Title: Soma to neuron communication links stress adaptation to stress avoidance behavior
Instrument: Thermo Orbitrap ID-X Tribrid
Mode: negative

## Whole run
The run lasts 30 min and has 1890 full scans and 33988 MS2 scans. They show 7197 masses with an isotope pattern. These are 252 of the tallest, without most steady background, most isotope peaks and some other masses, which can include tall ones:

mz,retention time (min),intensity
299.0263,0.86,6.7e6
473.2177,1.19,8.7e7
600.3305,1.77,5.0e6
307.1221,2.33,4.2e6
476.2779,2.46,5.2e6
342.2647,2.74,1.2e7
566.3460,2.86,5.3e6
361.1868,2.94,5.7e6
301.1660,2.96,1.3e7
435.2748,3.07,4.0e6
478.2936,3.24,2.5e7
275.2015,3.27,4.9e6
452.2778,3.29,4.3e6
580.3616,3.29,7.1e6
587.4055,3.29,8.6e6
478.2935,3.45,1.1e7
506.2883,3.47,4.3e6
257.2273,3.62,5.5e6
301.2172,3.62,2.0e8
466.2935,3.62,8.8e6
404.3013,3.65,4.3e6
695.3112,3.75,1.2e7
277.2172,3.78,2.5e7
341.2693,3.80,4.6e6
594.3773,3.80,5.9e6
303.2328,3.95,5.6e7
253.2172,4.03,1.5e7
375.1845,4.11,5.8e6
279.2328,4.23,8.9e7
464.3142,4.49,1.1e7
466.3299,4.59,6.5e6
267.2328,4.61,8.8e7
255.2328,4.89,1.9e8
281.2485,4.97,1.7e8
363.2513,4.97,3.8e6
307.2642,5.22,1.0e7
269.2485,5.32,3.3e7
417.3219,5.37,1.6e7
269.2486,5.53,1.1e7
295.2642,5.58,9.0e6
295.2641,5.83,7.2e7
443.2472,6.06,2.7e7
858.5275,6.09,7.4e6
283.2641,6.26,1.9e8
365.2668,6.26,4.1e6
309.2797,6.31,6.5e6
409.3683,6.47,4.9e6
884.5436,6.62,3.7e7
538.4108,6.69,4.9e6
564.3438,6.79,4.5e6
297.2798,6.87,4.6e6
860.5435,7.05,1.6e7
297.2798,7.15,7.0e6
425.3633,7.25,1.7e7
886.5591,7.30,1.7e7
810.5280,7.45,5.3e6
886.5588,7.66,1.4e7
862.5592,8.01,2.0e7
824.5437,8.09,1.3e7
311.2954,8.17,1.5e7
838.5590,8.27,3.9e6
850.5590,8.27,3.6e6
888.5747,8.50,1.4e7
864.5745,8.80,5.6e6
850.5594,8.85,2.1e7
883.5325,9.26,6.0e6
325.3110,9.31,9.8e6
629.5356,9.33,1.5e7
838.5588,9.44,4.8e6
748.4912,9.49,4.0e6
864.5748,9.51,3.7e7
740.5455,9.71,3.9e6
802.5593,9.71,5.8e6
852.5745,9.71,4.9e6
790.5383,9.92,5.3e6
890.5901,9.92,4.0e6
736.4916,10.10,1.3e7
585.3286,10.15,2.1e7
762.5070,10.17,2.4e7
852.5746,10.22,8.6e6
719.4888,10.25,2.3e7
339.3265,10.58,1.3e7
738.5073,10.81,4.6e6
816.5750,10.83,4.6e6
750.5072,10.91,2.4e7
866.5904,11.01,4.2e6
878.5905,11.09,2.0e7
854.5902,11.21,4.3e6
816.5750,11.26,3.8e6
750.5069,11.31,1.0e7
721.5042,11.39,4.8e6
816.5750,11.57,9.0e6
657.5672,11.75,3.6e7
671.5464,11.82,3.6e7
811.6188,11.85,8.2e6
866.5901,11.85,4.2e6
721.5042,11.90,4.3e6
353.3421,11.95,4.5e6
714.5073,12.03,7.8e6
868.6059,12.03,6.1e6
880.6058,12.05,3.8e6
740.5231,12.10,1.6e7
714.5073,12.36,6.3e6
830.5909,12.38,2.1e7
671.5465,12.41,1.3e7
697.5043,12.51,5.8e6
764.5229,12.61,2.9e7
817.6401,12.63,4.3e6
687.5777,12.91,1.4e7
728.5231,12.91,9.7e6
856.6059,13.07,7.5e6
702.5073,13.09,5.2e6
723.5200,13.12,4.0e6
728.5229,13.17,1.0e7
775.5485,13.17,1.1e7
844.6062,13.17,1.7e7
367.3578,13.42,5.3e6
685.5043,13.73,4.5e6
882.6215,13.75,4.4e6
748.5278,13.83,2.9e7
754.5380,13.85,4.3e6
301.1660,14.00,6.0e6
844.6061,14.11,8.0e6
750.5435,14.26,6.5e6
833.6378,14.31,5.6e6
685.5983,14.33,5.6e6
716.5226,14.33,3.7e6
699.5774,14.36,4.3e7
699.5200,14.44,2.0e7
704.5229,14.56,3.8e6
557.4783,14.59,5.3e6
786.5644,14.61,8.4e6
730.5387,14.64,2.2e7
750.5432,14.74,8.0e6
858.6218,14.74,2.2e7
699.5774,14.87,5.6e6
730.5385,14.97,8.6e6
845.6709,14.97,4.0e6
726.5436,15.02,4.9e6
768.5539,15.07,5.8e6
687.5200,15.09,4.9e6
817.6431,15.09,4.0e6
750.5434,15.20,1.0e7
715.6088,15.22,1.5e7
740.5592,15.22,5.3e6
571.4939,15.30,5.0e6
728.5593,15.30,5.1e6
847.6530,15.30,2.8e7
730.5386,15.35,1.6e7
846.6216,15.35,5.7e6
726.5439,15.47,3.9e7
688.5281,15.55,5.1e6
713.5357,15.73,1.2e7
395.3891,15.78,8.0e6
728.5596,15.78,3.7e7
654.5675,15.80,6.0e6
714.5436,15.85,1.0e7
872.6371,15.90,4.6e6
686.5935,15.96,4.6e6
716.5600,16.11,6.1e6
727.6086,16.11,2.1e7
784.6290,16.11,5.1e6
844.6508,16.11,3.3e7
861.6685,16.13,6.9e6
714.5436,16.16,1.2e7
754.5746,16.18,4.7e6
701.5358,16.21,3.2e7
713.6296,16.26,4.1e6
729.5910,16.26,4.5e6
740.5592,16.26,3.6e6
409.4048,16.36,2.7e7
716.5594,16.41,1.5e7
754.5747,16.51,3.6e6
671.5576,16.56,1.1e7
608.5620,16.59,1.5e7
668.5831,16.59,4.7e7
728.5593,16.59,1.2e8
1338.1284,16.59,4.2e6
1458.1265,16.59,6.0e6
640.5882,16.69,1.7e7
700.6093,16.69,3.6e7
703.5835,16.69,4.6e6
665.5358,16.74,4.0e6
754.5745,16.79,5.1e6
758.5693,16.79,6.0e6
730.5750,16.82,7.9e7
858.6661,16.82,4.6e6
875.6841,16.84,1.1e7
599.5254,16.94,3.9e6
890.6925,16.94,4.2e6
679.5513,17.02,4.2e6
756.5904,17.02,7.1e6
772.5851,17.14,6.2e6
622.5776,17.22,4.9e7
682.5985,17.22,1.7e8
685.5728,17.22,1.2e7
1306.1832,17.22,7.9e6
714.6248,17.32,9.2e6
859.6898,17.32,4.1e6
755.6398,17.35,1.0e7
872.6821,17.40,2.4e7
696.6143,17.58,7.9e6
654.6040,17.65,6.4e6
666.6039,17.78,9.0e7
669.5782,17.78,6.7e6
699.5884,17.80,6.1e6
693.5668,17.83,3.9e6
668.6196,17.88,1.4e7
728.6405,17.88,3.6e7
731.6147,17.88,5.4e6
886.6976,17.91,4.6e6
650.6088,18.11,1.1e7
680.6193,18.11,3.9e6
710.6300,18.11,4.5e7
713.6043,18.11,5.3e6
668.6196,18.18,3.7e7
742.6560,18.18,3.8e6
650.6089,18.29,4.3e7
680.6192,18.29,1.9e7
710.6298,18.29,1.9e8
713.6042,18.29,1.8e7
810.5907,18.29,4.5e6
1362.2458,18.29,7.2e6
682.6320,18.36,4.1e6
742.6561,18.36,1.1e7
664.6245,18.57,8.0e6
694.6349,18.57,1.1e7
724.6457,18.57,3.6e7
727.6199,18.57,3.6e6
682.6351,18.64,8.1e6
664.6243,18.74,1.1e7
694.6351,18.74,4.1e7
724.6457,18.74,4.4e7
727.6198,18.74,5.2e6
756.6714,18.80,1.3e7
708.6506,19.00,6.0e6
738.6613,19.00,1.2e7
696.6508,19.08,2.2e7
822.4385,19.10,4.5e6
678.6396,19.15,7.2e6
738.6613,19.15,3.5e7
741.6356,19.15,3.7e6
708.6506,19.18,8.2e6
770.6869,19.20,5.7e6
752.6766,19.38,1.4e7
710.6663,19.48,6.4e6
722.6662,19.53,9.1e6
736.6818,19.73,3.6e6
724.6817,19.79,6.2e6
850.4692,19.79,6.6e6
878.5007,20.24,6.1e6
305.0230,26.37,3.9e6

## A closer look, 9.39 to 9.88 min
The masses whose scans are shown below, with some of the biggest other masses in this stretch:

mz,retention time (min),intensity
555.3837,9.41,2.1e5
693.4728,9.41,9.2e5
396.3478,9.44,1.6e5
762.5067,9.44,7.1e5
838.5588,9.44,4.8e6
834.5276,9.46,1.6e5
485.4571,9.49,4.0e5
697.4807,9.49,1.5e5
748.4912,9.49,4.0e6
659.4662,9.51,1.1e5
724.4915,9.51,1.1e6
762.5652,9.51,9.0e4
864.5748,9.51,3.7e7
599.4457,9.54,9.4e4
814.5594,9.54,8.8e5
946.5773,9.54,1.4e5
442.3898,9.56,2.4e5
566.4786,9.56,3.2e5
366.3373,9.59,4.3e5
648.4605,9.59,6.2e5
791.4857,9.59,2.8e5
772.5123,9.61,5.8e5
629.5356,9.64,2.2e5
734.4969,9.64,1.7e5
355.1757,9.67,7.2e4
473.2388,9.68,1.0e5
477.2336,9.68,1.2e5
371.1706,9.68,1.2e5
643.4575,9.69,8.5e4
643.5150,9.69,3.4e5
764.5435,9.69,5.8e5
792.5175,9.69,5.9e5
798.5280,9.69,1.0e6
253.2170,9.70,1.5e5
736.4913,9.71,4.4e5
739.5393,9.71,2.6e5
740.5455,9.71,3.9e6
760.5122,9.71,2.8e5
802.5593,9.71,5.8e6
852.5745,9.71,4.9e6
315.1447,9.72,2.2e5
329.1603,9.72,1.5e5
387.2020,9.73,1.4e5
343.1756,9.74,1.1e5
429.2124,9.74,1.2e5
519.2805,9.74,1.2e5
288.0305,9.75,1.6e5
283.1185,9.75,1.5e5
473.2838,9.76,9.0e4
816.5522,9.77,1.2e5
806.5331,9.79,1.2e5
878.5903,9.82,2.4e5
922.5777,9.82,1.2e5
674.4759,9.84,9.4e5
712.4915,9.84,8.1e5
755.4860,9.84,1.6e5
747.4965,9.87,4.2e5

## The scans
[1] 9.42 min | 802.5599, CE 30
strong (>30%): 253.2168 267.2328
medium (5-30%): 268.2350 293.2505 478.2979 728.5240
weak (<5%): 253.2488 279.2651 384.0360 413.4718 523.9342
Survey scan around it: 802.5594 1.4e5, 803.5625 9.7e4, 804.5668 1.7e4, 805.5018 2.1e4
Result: Level 3: PC 16:1_17:1 | C41H78NO8P | [M+CH3COO]-.
Annotated peaks:
- 253.2168 C16H29O2-
- 267.2328 C17H31O2-
- 728.5240 C40H75NO8P- (loss of C3H6O2)

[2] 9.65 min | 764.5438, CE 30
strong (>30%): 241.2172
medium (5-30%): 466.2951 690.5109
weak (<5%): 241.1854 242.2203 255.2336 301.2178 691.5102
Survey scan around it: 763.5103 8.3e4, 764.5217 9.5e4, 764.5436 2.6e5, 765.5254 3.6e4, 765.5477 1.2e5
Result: Fragments are those of a phosphatidylcholine. Mass fits PC 15:0_15:0, C38H76NO8P, as [M+CH3COO]-.
Annotated peaks:
- 241.2172 C15H29O2-
- 466.2951 C22H45NO7P-

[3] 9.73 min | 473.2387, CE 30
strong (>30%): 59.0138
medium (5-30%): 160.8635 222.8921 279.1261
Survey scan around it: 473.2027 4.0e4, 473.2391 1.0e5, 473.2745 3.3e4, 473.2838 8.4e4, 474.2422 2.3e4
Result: Ion formula probably C23H37O10-. This scan alone may not settle the call. (p = 0.72) The spectrum may be mixed.
Annotated peaks:
- 59.0138 C2H3O2-

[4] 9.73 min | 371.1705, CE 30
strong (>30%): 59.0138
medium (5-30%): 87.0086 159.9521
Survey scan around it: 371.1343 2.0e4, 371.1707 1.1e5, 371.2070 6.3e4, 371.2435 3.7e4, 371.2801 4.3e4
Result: Ion formula probably C18H27O8-. (p = 0.54) The spectrum may be mixed.
Annotated peaks:
- 59.0138 C2H3O2-
- 87.0086 C3H3O3-

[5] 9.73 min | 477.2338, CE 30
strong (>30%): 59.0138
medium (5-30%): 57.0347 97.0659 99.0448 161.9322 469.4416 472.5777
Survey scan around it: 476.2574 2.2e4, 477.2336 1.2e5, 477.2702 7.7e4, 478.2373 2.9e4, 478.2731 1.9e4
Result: Ion formula probably C22H37O11-. (p = 0.57).
Annotated peaks:
- 57.0347 C3H5O-
- 59.0138 C2H3O2-
- 97.0659 C6H9O-
- 99.0448 C5H7O2-

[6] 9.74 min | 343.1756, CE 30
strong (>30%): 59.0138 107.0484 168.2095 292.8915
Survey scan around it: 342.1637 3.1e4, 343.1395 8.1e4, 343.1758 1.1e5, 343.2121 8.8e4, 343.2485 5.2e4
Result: Ion formula probably C17H27O7-. (p = 0.77) The spectrum may be mixed.
Annotated peaks:
- 59.0138 C2H3O2-

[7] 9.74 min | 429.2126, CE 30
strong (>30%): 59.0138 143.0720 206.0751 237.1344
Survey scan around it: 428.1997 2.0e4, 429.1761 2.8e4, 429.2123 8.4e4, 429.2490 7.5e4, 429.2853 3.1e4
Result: Ion formula probably C21H33O9-. This scan alone may not settle the call. (p = 0.79) The spectrum may be mixed.
Annotated peaks:
- 59.0138 C2H3O2-
- 143.0720 C7H11O3-
- 237.1344 C10H21O6-

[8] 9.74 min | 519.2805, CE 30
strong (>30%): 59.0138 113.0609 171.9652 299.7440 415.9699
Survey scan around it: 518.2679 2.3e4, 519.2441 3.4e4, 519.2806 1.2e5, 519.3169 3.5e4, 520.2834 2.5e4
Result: Ion formula probably C25H43O11-. This scan alone may not settle the call. (p = 0.71).
Annotated peaks:
- 59.0138 C2H3O2-
- 113.0609 C6H9O2-

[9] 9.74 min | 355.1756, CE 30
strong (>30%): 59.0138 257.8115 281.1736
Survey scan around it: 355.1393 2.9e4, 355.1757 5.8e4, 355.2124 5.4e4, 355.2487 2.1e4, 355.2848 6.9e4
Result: Ion formula probably C18H27O7-. The spectrum may be mixed.

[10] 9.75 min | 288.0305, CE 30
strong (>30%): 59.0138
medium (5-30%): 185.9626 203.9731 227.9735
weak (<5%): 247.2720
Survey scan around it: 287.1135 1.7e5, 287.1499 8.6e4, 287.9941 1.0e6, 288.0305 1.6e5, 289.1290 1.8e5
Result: Ranked ion formulas (unconfirmed): C11H12Cl2N3O2-, score 0.34. The spectrum may be mixed.

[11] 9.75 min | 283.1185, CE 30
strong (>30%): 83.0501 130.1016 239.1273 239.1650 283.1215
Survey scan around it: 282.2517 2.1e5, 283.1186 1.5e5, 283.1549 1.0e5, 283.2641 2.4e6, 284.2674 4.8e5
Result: Composition C14H19O6-; not identified further. This scan alone may not settle the call. The spectrum may be mixed.

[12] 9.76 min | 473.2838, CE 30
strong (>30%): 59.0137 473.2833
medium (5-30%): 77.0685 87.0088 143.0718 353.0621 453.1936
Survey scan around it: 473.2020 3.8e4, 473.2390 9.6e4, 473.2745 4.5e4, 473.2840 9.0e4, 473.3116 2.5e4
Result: No confident match or formula. The spectrum may be mixed.

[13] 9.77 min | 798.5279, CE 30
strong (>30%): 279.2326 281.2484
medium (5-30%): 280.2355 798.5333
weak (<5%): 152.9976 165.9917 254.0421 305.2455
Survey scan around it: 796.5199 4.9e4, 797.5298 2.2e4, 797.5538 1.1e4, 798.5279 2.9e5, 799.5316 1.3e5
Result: Ion formula probably C43H77NO10P-. (p = 0.71). Likely class: Glycerophospholipids.
Annotated peaks:
- 279.2326 C18H31O2-
- 281.2484 C18H33O2-
- 798.5333 C43H77NO10P- precursor

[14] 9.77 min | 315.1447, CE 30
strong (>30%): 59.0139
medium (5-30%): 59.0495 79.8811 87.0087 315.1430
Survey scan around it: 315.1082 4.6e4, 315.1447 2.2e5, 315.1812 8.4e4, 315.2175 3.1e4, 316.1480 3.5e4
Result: Ion formula probably C15H23O7-. (p = 0.57).
Annotated peaks:
- 59.0139 C2H3O2-
- 59.0495 C3H7O-
- 87.0087 C3H3O3-
- 315.1430 C15H23O7- precursor

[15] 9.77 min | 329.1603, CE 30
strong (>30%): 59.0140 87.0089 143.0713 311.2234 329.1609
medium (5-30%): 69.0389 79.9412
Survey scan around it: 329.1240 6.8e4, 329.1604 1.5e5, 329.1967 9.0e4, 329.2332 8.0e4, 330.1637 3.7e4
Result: Ion formula probably C16H25O7-. This scan alone may not settle the call. (p = 0.89) The spectrum may be mixed.
Annotated peaks:
- 59.0140 C2H3O2-
- 87.0089 C3H3O3-
- 143.0713 C7H11O3-
- 329.1609 C16H25O7- precursor

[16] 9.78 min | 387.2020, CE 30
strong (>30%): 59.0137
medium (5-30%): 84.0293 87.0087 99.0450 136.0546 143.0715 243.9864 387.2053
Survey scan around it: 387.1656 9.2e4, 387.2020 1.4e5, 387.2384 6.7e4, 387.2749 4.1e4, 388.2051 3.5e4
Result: Composition C19H31O8-; not identified further. (p = 0.99).
Annotated peaks:
- 59.0137 C2H3O2-
- 87.0087 C3H3O3-
- 99.0450 C5H7O2-
- 143.0715 C7H11O3-
- 387.2053 C19H31O8- precursor

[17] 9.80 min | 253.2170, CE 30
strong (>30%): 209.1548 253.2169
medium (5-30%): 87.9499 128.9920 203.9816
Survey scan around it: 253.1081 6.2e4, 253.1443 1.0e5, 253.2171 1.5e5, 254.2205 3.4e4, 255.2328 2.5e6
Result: Composition C16H29O2-; not identified further. Possibly formed in the source. (p = 1.00).
Annotated peaks:
- 209.1548 C13H21O2- (loss of C3H8)
- 253.2169 C16H29O2- precursor

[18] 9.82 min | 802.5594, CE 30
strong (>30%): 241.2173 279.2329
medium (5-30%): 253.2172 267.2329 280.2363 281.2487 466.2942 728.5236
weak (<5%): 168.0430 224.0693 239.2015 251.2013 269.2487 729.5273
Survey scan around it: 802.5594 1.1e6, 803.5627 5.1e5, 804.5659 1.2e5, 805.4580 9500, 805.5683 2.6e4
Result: PC 15:0_18:2, C41H78NO8P, [M+CH3COO]-; phosphatidylcholine by its class-specific fragments.
Annotated peaks:
- 241.2173 C15H29O2-
- 253.2172 C16H29O2-
- 267.2329 C17H31O2-
- 279.2329 C18H31O2-
- 281.2487 C18H33O2-
- 466.2942 C22H45NO7P-
- 728.5236 C40H75NO8P- (loss of C3H6O2)

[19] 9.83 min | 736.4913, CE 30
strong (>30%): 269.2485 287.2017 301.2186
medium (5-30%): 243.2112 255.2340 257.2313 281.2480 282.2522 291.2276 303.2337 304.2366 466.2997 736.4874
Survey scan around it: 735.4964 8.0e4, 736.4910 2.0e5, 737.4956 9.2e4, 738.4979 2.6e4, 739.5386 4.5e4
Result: Likely formula C41H72NO8P ([M-H]-, ion C41H71NO8P-). (p = 0.93). Likely class: Glycerophospholipids.
Annotated peaks:
- 243.2112 C18H27-
- 269.2485 C17H33O2-
- 281.2480 C18H33O2-
- 287.2017 C19H27O2-
- 303.2337 C20H31O2-
- 736.4874 C41H71NO8P- precursor

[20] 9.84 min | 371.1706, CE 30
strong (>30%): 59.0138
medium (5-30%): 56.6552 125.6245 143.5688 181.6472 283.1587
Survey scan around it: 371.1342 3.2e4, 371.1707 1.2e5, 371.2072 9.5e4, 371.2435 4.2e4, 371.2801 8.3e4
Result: Composition C18H27O8-; not identified further. This scan alone may not settle the call. Some main peaks are unassigned, so the spectrum may be mixed. The spectrum may be mixed.

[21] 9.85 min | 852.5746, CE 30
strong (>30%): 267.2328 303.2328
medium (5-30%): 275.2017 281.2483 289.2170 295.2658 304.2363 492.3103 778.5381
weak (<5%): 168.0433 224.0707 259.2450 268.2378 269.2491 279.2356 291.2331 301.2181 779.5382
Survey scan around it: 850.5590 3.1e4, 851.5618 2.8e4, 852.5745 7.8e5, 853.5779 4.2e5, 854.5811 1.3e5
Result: The fragments point to phosphatidylcholine: PC 17:1_20:4, C45H80NO8P, [M+CH3COO]-.
Annotated peaks:
- 168.0433 C4H11NO4P-
- 267.2328 C17H31O2-
- 275.2017 C18H27O2-
- 281.2483 C18H33O2-
- 289.2170 C19H29O2-
- 303.2328 C20H31O2-
- 492.3103 C24H47NO7P-
- 778.5381 C44H77NO8P- (loss of C3H6O2)

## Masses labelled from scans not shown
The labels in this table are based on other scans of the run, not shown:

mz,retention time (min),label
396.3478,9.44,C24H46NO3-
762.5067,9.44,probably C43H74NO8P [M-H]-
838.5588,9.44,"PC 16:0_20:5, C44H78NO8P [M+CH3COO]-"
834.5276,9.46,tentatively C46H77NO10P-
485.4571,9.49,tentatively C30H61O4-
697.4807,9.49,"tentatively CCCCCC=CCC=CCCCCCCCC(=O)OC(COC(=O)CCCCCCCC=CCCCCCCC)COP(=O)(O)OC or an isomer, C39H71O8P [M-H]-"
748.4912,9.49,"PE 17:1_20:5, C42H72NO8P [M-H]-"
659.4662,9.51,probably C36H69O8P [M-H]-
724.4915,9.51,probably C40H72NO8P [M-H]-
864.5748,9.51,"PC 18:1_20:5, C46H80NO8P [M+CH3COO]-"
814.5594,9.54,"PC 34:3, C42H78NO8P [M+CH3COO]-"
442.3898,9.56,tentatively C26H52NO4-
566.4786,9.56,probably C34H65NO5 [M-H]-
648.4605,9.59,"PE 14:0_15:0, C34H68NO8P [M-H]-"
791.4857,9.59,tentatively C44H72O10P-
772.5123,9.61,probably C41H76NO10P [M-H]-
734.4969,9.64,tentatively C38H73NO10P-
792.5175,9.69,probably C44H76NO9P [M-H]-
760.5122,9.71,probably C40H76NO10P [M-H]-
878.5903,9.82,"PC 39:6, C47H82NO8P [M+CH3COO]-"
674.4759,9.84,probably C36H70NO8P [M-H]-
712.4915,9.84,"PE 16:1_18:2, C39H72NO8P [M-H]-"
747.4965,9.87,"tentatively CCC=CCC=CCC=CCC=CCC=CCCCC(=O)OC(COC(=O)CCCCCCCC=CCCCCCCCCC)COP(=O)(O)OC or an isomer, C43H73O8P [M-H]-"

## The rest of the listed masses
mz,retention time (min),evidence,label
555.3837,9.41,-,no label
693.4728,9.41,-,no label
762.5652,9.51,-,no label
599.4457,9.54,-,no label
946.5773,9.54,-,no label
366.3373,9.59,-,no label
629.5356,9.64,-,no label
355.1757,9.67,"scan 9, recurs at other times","tentatively C18H27O7- (the spectrum may be mixed) (perhaps background, or a peak's tail)"
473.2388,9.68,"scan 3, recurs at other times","tentatively C23H37O10- (the spectrum may be mixed) (perhaps background, or a peak's tail)"
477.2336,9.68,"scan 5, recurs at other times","tentatively C22H37O11- (perhaps background, or a peak's tail)"
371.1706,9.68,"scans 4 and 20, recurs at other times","tentatively C18H27O8- (the spectrum may be mixed) (perhaps background, or a peak's tail)"
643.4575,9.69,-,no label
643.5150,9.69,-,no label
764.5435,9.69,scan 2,"PC 15:0_15:0, C38H76NO8P [M+CH3COO]-"
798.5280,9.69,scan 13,tentatively C43H77NO10P-
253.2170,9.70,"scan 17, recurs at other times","C16H29O2- (perhaps background, or a peak's tail)"
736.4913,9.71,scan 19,probably C41H72NO8P [M-H]-
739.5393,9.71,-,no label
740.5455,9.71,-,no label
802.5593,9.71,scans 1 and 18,"PC 16:1_17:1, C41H78NO8P [M+CH3COO]-"
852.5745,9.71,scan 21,"PC 17:1_20:4, C45H80NO8P [M+CH3COO]-"
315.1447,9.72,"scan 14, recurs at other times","tentatively C15H23O7- (perhaps background, or a peak's tail)"
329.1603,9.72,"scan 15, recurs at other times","tentatively C16H25O7- (the spectrum may be mixed) (perhaps background, or a peak's tail)"
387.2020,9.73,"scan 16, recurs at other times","C19H31O8- (perhaps background, or a peak's tail)"
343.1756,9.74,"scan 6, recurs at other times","tentatively C17H27O7- (the spectrum may be mixed) (perhaps background, or a peak's tail)"
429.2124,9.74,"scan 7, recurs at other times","tentatively C21H33O9- (the spectrum may be mixed) (perhaps background, or a peak's tail)"
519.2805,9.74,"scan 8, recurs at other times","tentatively C25H43O11- (perhaps background, or a peak's tail)"
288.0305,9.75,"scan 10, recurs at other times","no label (perhaps background, or a peak's tail)"
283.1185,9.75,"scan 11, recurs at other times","probably C14H19O6- (the spectrum may be mixed) (perhaps background, or a peak's tail)"
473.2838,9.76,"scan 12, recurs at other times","no label (perhaps background, or a peak's tail)"
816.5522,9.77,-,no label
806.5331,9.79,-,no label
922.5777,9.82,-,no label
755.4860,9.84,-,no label